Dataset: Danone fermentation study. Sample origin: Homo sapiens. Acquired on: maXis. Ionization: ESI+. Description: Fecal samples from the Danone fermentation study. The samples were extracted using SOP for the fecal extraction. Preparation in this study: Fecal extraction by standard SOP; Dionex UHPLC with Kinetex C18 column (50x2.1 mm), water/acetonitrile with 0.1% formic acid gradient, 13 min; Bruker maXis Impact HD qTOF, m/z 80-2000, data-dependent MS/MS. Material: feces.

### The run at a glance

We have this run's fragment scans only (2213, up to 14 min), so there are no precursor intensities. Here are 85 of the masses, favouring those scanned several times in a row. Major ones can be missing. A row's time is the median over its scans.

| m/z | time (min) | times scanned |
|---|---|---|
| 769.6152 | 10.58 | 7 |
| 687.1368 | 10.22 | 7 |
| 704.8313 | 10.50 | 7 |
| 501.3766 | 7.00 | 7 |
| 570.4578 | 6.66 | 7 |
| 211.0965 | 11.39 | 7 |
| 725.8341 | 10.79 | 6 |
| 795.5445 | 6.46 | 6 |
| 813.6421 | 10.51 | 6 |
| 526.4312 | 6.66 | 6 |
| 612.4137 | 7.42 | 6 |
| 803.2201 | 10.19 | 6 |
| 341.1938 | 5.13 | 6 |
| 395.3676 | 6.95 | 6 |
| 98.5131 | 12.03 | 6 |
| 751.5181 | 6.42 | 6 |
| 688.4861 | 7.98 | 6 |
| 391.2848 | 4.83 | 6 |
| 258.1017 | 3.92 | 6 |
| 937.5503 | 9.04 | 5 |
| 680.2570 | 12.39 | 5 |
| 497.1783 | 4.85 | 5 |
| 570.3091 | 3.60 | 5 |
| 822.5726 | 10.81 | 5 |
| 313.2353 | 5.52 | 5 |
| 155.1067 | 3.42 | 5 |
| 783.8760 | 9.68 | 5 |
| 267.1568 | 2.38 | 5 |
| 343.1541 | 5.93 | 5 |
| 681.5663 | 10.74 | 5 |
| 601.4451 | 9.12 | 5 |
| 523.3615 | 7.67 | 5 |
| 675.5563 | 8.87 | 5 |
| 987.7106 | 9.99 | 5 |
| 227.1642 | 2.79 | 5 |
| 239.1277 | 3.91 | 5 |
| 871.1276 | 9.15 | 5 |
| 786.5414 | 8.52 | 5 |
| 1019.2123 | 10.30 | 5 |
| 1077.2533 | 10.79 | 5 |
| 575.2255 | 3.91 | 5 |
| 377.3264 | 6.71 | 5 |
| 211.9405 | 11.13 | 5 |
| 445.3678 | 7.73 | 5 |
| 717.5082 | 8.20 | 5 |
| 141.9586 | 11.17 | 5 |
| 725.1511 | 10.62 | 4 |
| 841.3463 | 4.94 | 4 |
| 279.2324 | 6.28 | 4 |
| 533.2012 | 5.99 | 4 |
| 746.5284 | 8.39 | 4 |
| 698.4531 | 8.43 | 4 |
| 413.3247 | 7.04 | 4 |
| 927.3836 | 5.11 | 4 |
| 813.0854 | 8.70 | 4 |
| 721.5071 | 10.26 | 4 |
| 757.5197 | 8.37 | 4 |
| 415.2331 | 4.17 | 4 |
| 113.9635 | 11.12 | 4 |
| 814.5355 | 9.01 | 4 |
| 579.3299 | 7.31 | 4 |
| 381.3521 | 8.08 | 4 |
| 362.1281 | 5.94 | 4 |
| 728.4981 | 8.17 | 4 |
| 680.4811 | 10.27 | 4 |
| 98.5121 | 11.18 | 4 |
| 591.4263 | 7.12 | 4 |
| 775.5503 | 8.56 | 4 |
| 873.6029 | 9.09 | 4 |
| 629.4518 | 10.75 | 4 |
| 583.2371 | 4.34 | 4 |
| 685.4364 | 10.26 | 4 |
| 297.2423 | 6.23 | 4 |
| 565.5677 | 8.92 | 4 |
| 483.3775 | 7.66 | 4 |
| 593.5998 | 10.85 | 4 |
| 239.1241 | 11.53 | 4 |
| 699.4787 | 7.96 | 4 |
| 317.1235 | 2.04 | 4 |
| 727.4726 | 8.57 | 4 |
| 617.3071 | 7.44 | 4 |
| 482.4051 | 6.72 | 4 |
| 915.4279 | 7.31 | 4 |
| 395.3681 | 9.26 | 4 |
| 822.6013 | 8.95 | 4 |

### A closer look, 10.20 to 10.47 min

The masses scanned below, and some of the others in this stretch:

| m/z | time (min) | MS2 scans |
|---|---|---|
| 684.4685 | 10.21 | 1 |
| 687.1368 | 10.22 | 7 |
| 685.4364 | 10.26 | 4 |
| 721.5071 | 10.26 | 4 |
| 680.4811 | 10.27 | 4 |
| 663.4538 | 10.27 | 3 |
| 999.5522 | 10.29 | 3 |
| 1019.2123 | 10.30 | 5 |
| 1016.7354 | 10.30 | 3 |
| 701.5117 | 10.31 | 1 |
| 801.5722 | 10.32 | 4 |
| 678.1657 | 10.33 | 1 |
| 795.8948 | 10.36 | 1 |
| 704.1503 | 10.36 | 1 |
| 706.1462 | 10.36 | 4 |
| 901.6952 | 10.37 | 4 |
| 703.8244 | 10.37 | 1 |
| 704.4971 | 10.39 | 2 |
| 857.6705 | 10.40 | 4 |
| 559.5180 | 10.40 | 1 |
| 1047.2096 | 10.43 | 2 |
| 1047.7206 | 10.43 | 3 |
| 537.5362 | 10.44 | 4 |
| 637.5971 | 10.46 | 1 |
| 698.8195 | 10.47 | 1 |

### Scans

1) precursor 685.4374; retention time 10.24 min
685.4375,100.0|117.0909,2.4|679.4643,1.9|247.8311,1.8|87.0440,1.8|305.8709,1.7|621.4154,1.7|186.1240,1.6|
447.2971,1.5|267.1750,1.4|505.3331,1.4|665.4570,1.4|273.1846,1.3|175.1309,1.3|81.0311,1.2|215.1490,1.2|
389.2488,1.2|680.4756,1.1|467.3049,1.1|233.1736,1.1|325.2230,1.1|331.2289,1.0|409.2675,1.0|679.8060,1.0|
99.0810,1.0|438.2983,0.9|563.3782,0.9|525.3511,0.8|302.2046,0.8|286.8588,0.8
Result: Ion formula probably C42H63NaO4P+. This ion alone may not settle the call.

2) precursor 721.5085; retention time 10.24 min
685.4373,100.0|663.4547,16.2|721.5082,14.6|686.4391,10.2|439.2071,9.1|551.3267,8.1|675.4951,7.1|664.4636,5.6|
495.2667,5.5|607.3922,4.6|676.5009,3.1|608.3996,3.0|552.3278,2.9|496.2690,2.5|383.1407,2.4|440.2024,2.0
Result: Ion formula probably C44H70N2O4P+. This ion alone may not settle the call. Some main peaks are unassigned, so the spectrum may be mixed.

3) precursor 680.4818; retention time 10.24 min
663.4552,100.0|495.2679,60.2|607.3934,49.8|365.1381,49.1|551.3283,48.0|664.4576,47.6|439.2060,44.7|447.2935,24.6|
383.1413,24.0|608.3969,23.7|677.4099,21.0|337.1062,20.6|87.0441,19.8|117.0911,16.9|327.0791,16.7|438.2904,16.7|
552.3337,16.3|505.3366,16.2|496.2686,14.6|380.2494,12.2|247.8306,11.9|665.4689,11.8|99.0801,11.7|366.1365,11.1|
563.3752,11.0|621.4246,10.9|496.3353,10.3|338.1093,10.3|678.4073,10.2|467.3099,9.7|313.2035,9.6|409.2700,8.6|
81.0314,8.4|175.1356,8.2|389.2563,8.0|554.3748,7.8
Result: Likely Tris(2,4-di-tert-butylphenyl)phosphate, CC(C)(C)c1ccc(OP(=O)(Oc2ccc(C(C)(C)C)cc2C(C)(C)C)Oc2ccc(C(C)(C)C)cc2C(C)(C)C)c(C(C)(C)C)c1 (C42H63O4P, [M+NH4]+). This scan alone may not settle the call. Estimated probability 0.72.
Assigned peaks: 99.0801 C6H11O+ | 366.1365 C22H23O3P+• | 383.1413 C22H24O4P+ | 495.2679 C30H40O4P+ | 551.3283 C34H48O4P+ | 554.3748 C34H53NO3P+ | 607.3934 C38H56O4P+ | 663.4552 C42H64O4P+
Chance of each structure for C42H63O4P [M+NH4]+: Tris(2,4-di-tert-butylphenyl)phosphate, CC(C)(C)c1ccc(OP(=O)(Oc2ccc(C(C)(C)C)cc2C(C)(C)C)Oc2ccc(C(C)(C)C)cc2C(C)(C)C)c(C(C)(C)C)c1 0.72 | other 0.28

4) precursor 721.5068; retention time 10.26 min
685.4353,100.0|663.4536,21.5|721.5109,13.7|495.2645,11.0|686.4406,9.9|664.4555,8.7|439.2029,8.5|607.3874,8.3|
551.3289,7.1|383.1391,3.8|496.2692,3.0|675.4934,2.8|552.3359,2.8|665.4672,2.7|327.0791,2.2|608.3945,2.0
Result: Ion formula probably C44H70N2O4P+. This ion alone may not settle the call. Some main peaks are unassigned, so the spectrum may be mixed.

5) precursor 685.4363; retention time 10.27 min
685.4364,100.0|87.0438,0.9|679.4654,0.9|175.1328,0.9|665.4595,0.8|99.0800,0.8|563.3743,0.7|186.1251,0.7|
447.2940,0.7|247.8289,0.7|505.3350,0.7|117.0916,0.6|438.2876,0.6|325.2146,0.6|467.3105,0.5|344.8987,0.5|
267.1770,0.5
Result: Comes out with scan 3, and together they fit one molecule, C42H63O4P, as [M+NH4]+ there and [M+Na]+ here. So this ion is probably C42H63NaO4P+.

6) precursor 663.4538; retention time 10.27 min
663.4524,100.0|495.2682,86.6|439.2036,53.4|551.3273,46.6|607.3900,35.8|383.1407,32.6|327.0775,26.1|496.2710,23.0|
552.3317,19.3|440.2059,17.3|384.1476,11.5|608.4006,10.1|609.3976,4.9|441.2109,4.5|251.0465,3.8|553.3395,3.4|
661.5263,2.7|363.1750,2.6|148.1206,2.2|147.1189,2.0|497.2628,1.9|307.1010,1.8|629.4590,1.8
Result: Elutes with scan 3, and the two masses fit one molecule, C42H63O4P, as [M+NH4]+ there and [M+H]+ here. C42H63O4P, seen as [M+H]+. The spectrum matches Tris(2,4-di-tert-butylphenyl)phosphate, c1(C(C)(C)C)cc(C(C)(C)C)ccc1OP(=O)(Oc1ccc(C(C)(C)C)cc1C(C)(C)C)Oc1ccc(C(C)(C)C)cc1C(C)(C)C (MSI level 2).
Assigned peaks: 327.0775 C18H16O4P+ | 383.1407 C22H24O4P+ | 384.1476 C22H25O4P+• | 439.2036 C26H32O4P+ | 551.3273 C34H48O4P+ | 607.3900 C38H56O4P+ | 608.4006 C38H57O4P+• | 663.4524 precursor

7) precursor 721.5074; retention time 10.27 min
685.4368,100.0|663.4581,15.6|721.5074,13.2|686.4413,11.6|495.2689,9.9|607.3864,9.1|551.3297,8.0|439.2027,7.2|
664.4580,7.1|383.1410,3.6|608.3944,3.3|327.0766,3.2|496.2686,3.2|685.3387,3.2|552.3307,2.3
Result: Ion formula probably C44H70N2O4P+. This ion alone may not settle the call. Some main peaks are unassigned, so the spectrum may be mixed.

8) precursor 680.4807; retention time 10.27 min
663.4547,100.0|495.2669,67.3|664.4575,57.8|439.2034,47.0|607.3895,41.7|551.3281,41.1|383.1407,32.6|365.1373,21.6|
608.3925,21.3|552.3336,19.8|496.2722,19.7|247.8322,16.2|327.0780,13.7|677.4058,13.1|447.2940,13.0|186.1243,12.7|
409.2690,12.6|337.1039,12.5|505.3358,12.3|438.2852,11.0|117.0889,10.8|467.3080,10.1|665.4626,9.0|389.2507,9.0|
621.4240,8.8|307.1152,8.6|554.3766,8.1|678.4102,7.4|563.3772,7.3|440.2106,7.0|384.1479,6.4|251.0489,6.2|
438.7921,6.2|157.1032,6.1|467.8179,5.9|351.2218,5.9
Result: Likely Tris(2,4-di-tert-butylphenyl)phosphate, CC(C)(C)c1ccc(OP(=O)(Oc2ccc(C(C)(C)C)cc2C(C)(C)C)Oc2ccc(C(C)(C)C)cc2C(C)(C)C)c(C(C)(C)C)c1 (C42H63O4P, [M+NH4]+). Estimated probability 0.73.
Assigned peaks: 327.0780 C18H16O4P+ | 383.1407 C22H24O4P+ | 439.2034 C26H32O4P+ | 495.2669 C30H40O4P+ | 551.3281 C34H48O4P+ | 554.3766 C34H53NO3P+ | 607.3895 C38H56O4P+ | 663.4547 C42H64O4P+ | 664.4575 C42H65O4P+•
Chance of each structure for C42H63O4P [M+NH4]+: Tris(2,4-di-tert-butylphenyl)phosphate, CC(C)(C)c1ccc(OP(=O)(Oc2ccc(C(C)(C)C)cc2C(C)(C)C)Oc2ccc(C(C)(C)C)cc2C(C)(C)C)c(C(C)(C)C)c1 0.73 | other 0.27

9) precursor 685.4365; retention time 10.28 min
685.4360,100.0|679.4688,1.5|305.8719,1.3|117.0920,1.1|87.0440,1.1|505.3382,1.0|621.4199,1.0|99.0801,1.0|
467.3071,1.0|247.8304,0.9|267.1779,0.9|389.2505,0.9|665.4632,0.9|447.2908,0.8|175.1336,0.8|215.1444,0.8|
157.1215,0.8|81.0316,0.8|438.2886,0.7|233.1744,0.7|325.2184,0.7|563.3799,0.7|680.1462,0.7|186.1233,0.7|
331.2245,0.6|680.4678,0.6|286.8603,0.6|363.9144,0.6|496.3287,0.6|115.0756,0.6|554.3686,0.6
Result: Appears at about the same time as scan 3, and the two masses fit one molecule, C42H63O4P, as [M+NH4]+ there and [M+Na]+ here. So this ion is probably C42H63NaO4P+.

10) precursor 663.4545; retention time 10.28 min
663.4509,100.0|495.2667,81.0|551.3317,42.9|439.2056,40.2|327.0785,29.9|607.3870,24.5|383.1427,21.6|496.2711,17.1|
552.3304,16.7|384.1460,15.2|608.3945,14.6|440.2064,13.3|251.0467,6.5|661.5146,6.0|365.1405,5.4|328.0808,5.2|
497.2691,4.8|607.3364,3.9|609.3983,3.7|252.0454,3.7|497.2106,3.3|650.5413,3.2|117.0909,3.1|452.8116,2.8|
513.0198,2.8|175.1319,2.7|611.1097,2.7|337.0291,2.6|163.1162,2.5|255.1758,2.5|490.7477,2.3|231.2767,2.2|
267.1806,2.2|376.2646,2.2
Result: Elutes with scan 3, and the two masses fit one molecule, C42H63O4P, as [M+NH4]+ there and [M+H]+ here. C42H63O4P, seen as [M+H]+. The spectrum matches Tris(2,4-di-tert-butylphenyl)phosphate, c1c(C(C)(C)C)ccc(OP(=O)(Oc2ccc(C(C)(C)C)cc2C(C)(C)C)Oc2ccc(C(C)(C)C)cc2C(C)(C)C)c1C(C)(C)C (MSI level 2).
Assigned peaks: 384.1460 C22H25O4P+• | 495.2667 C30H40O4P+ | 607.3870 C38H56O4P+ | 663.4509 precursor

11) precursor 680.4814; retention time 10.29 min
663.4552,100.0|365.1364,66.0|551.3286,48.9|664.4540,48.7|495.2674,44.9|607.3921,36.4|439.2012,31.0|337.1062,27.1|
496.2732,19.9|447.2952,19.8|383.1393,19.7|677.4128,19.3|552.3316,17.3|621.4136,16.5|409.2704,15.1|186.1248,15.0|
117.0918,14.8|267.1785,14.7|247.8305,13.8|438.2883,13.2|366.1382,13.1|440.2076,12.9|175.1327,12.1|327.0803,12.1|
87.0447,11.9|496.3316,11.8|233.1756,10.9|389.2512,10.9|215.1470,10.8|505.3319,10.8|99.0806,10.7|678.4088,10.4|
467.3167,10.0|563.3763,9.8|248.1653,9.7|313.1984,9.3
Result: Likely Tris(2,4-di-tert-butylphenyl)phosphate, CC(C)(C)c1ccc(OP(=O)(Oc2ccc(C(C)(C)C)cc2C(C)(C)C)Oc2ccc(C(C)(C)C)cc2C(C)(C)C)c(C(C)(C)C)c1 (C42H63O4P, [M+NH4]+).

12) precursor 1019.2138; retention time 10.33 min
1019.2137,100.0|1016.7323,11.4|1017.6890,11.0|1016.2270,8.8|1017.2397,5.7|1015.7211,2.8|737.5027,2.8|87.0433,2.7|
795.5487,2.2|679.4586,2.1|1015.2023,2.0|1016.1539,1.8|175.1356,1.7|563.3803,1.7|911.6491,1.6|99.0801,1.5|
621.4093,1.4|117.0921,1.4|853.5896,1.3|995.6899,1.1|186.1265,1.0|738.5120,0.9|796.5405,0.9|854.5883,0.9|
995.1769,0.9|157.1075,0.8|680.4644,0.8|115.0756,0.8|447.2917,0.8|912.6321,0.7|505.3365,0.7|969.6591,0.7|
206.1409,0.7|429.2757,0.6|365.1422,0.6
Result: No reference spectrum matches. No confident formula. Fragments with one fitting formula: 157.1075 C6H13N4O+, 115.0756 C6H11O2+, 87.0433 C4H7O2+.

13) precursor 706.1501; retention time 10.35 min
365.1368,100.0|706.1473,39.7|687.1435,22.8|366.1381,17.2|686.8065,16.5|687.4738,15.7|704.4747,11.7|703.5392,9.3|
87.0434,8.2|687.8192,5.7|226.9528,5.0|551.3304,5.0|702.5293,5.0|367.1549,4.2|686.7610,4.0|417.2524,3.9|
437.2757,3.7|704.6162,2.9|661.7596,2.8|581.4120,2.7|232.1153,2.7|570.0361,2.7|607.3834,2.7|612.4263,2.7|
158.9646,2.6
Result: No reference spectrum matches. Candidate ion formulas, none certain: C30H35Cl2FNO13+, score 0.98. Fragments with one fitting formula: 87.0434 C4H7O2+.

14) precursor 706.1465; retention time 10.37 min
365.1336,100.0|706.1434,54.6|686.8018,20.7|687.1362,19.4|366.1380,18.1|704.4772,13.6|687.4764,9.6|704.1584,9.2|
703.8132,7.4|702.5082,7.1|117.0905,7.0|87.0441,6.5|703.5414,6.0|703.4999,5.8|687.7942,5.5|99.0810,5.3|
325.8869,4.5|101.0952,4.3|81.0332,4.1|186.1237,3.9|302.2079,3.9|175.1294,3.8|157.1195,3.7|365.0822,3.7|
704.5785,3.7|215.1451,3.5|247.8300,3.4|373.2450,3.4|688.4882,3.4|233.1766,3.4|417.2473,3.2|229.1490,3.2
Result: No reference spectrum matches. No confident formula. Fragments with one fitting formula: 99.0810 C6H11O+, 87.0441 C4H7O2+.

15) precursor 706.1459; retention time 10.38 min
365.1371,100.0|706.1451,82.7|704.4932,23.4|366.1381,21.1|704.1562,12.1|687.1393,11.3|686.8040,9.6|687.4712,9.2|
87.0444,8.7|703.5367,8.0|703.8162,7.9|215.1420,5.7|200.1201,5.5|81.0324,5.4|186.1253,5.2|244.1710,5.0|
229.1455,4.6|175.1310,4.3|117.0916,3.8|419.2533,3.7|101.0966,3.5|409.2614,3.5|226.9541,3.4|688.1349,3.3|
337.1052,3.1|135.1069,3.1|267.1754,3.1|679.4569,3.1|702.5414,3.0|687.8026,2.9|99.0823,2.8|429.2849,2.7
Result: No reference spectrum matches. Candidate ion formulas, none certain: C25H32ClF3N3O15+, score 0.10. Fragments with one fitting formula: 87.0444 C4H7O2+.

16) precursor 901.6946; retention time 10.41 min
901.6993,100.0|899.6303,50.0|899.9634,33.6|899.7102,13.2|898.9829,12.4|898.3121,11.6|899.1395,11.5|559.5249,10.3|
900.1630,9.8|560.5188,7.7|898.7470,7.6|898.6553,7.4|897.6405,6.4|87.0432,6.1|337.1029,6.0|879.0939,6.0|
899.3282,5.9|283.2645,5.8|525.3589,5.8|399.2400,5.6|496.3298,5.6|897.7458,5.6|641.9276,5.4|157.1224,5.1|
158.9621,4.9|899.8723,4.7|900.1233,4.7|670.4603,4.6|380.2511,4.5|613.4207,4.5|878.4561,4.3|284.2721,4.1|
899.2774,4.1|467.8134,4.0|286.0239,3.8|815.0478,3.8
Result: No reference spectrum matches. No confident formula. Fragments with one fitting formula: 157.1224 C9H17O2+, 87.0432 C4H7O2+.

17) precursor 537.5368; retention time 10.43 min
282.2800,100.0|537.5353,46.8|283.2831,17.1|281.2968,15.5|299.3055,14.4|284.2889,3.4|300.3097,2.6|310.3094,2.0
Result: [M+H]+ of C34H68N2O2; a weak lead is N-[2-(hexadecanoylamino)ethyl]hexadecanamide, CCCCCCCCCCCCCCCC(=O)NCCNC(=O)CCCCCCCCCCCCCCC or something close to it. Estimated probability 0.68.
Assigned peaks: 282.2800 C18H36NO+ | 299.3055 C18H39N2O+ | 537.5353 precursor

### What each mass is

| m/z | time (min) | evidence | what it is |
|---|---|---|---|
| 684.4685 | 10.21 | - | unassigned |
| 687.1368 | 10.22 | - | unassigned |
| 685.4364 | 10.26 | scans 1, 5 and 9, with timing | probably [M+Na]+ of the molecule that gives 663.4538 (putatively Tris(2,4-di-tert-butylphenyl)phosphate), usually a lab contaminant |
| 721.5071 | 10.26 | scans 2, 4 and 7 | tentatively C44H70N2O4P+ (the spectrum may be mixed) |
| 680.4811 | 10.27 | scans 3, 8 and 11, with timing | probably [M+NH4]+ of the molecule that gives 663.4538 (putatively Tris(2,4-di-tert-butylphenyl)phosphate), usually a lab contaminant |
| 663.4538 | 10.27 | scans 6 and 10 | putatively Tris(2,4-di-tert-butylphenyl)phosphate, C42H63O4P [M+H]+, usually a lab contaminant |
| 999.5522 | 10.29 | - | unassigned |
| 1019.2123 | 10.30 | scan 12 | unassigned |
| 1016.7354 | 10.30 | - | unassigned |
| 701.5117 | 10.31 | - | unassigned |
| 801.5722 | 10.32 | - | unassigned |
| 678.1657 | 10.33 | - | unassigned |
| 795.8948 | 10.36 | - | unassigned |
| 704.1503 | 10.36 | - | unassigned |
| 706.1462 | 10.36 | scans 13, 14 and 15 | unassigned |
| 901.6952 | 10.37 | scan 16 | unassigned |
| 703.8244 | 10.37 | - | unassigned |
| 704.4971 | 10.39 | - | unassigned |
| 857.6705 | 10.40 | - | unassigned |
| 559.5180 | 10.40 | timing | probably [M+Na]+ of the molecule that gives 537.5362 (tentatively N-[2-(hexadecanoylamino)ethyl]hexadecanamide or an isomer), usually a lab contaminant |
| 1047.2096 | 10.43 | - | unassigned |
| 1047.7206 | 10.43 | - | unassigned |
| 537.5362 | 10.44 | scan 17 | tentatively N-[2-(hexadecanoylamino)ethyl]hexadecanamide or an isomer, C34H68N2O2 [M+H]+, usually a lab contaminant |
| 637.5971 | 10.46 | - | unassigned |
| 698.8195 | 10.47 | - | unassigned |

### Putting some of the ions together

- At 10.27 min, 3 masses probably come from one molecule, putatively Tris(2,4-di-tert-butylphenyl)phosphate (C42H63O4P), usually a lab contaminant: 663.4538 [M+H]+, 685.4364 [M+Na]+ and 680.4811 [M+NH4]+.
- At 10.44 min, 2 masses probably come from one molecule, tentatively N-[2-(hexadecanoylamino)ethyl]hexadecanamide or an isomer (C34H68N2O2), usually a lab contaminant: 537.5362 [M+H]+ and 559.5180 [M+Na]+.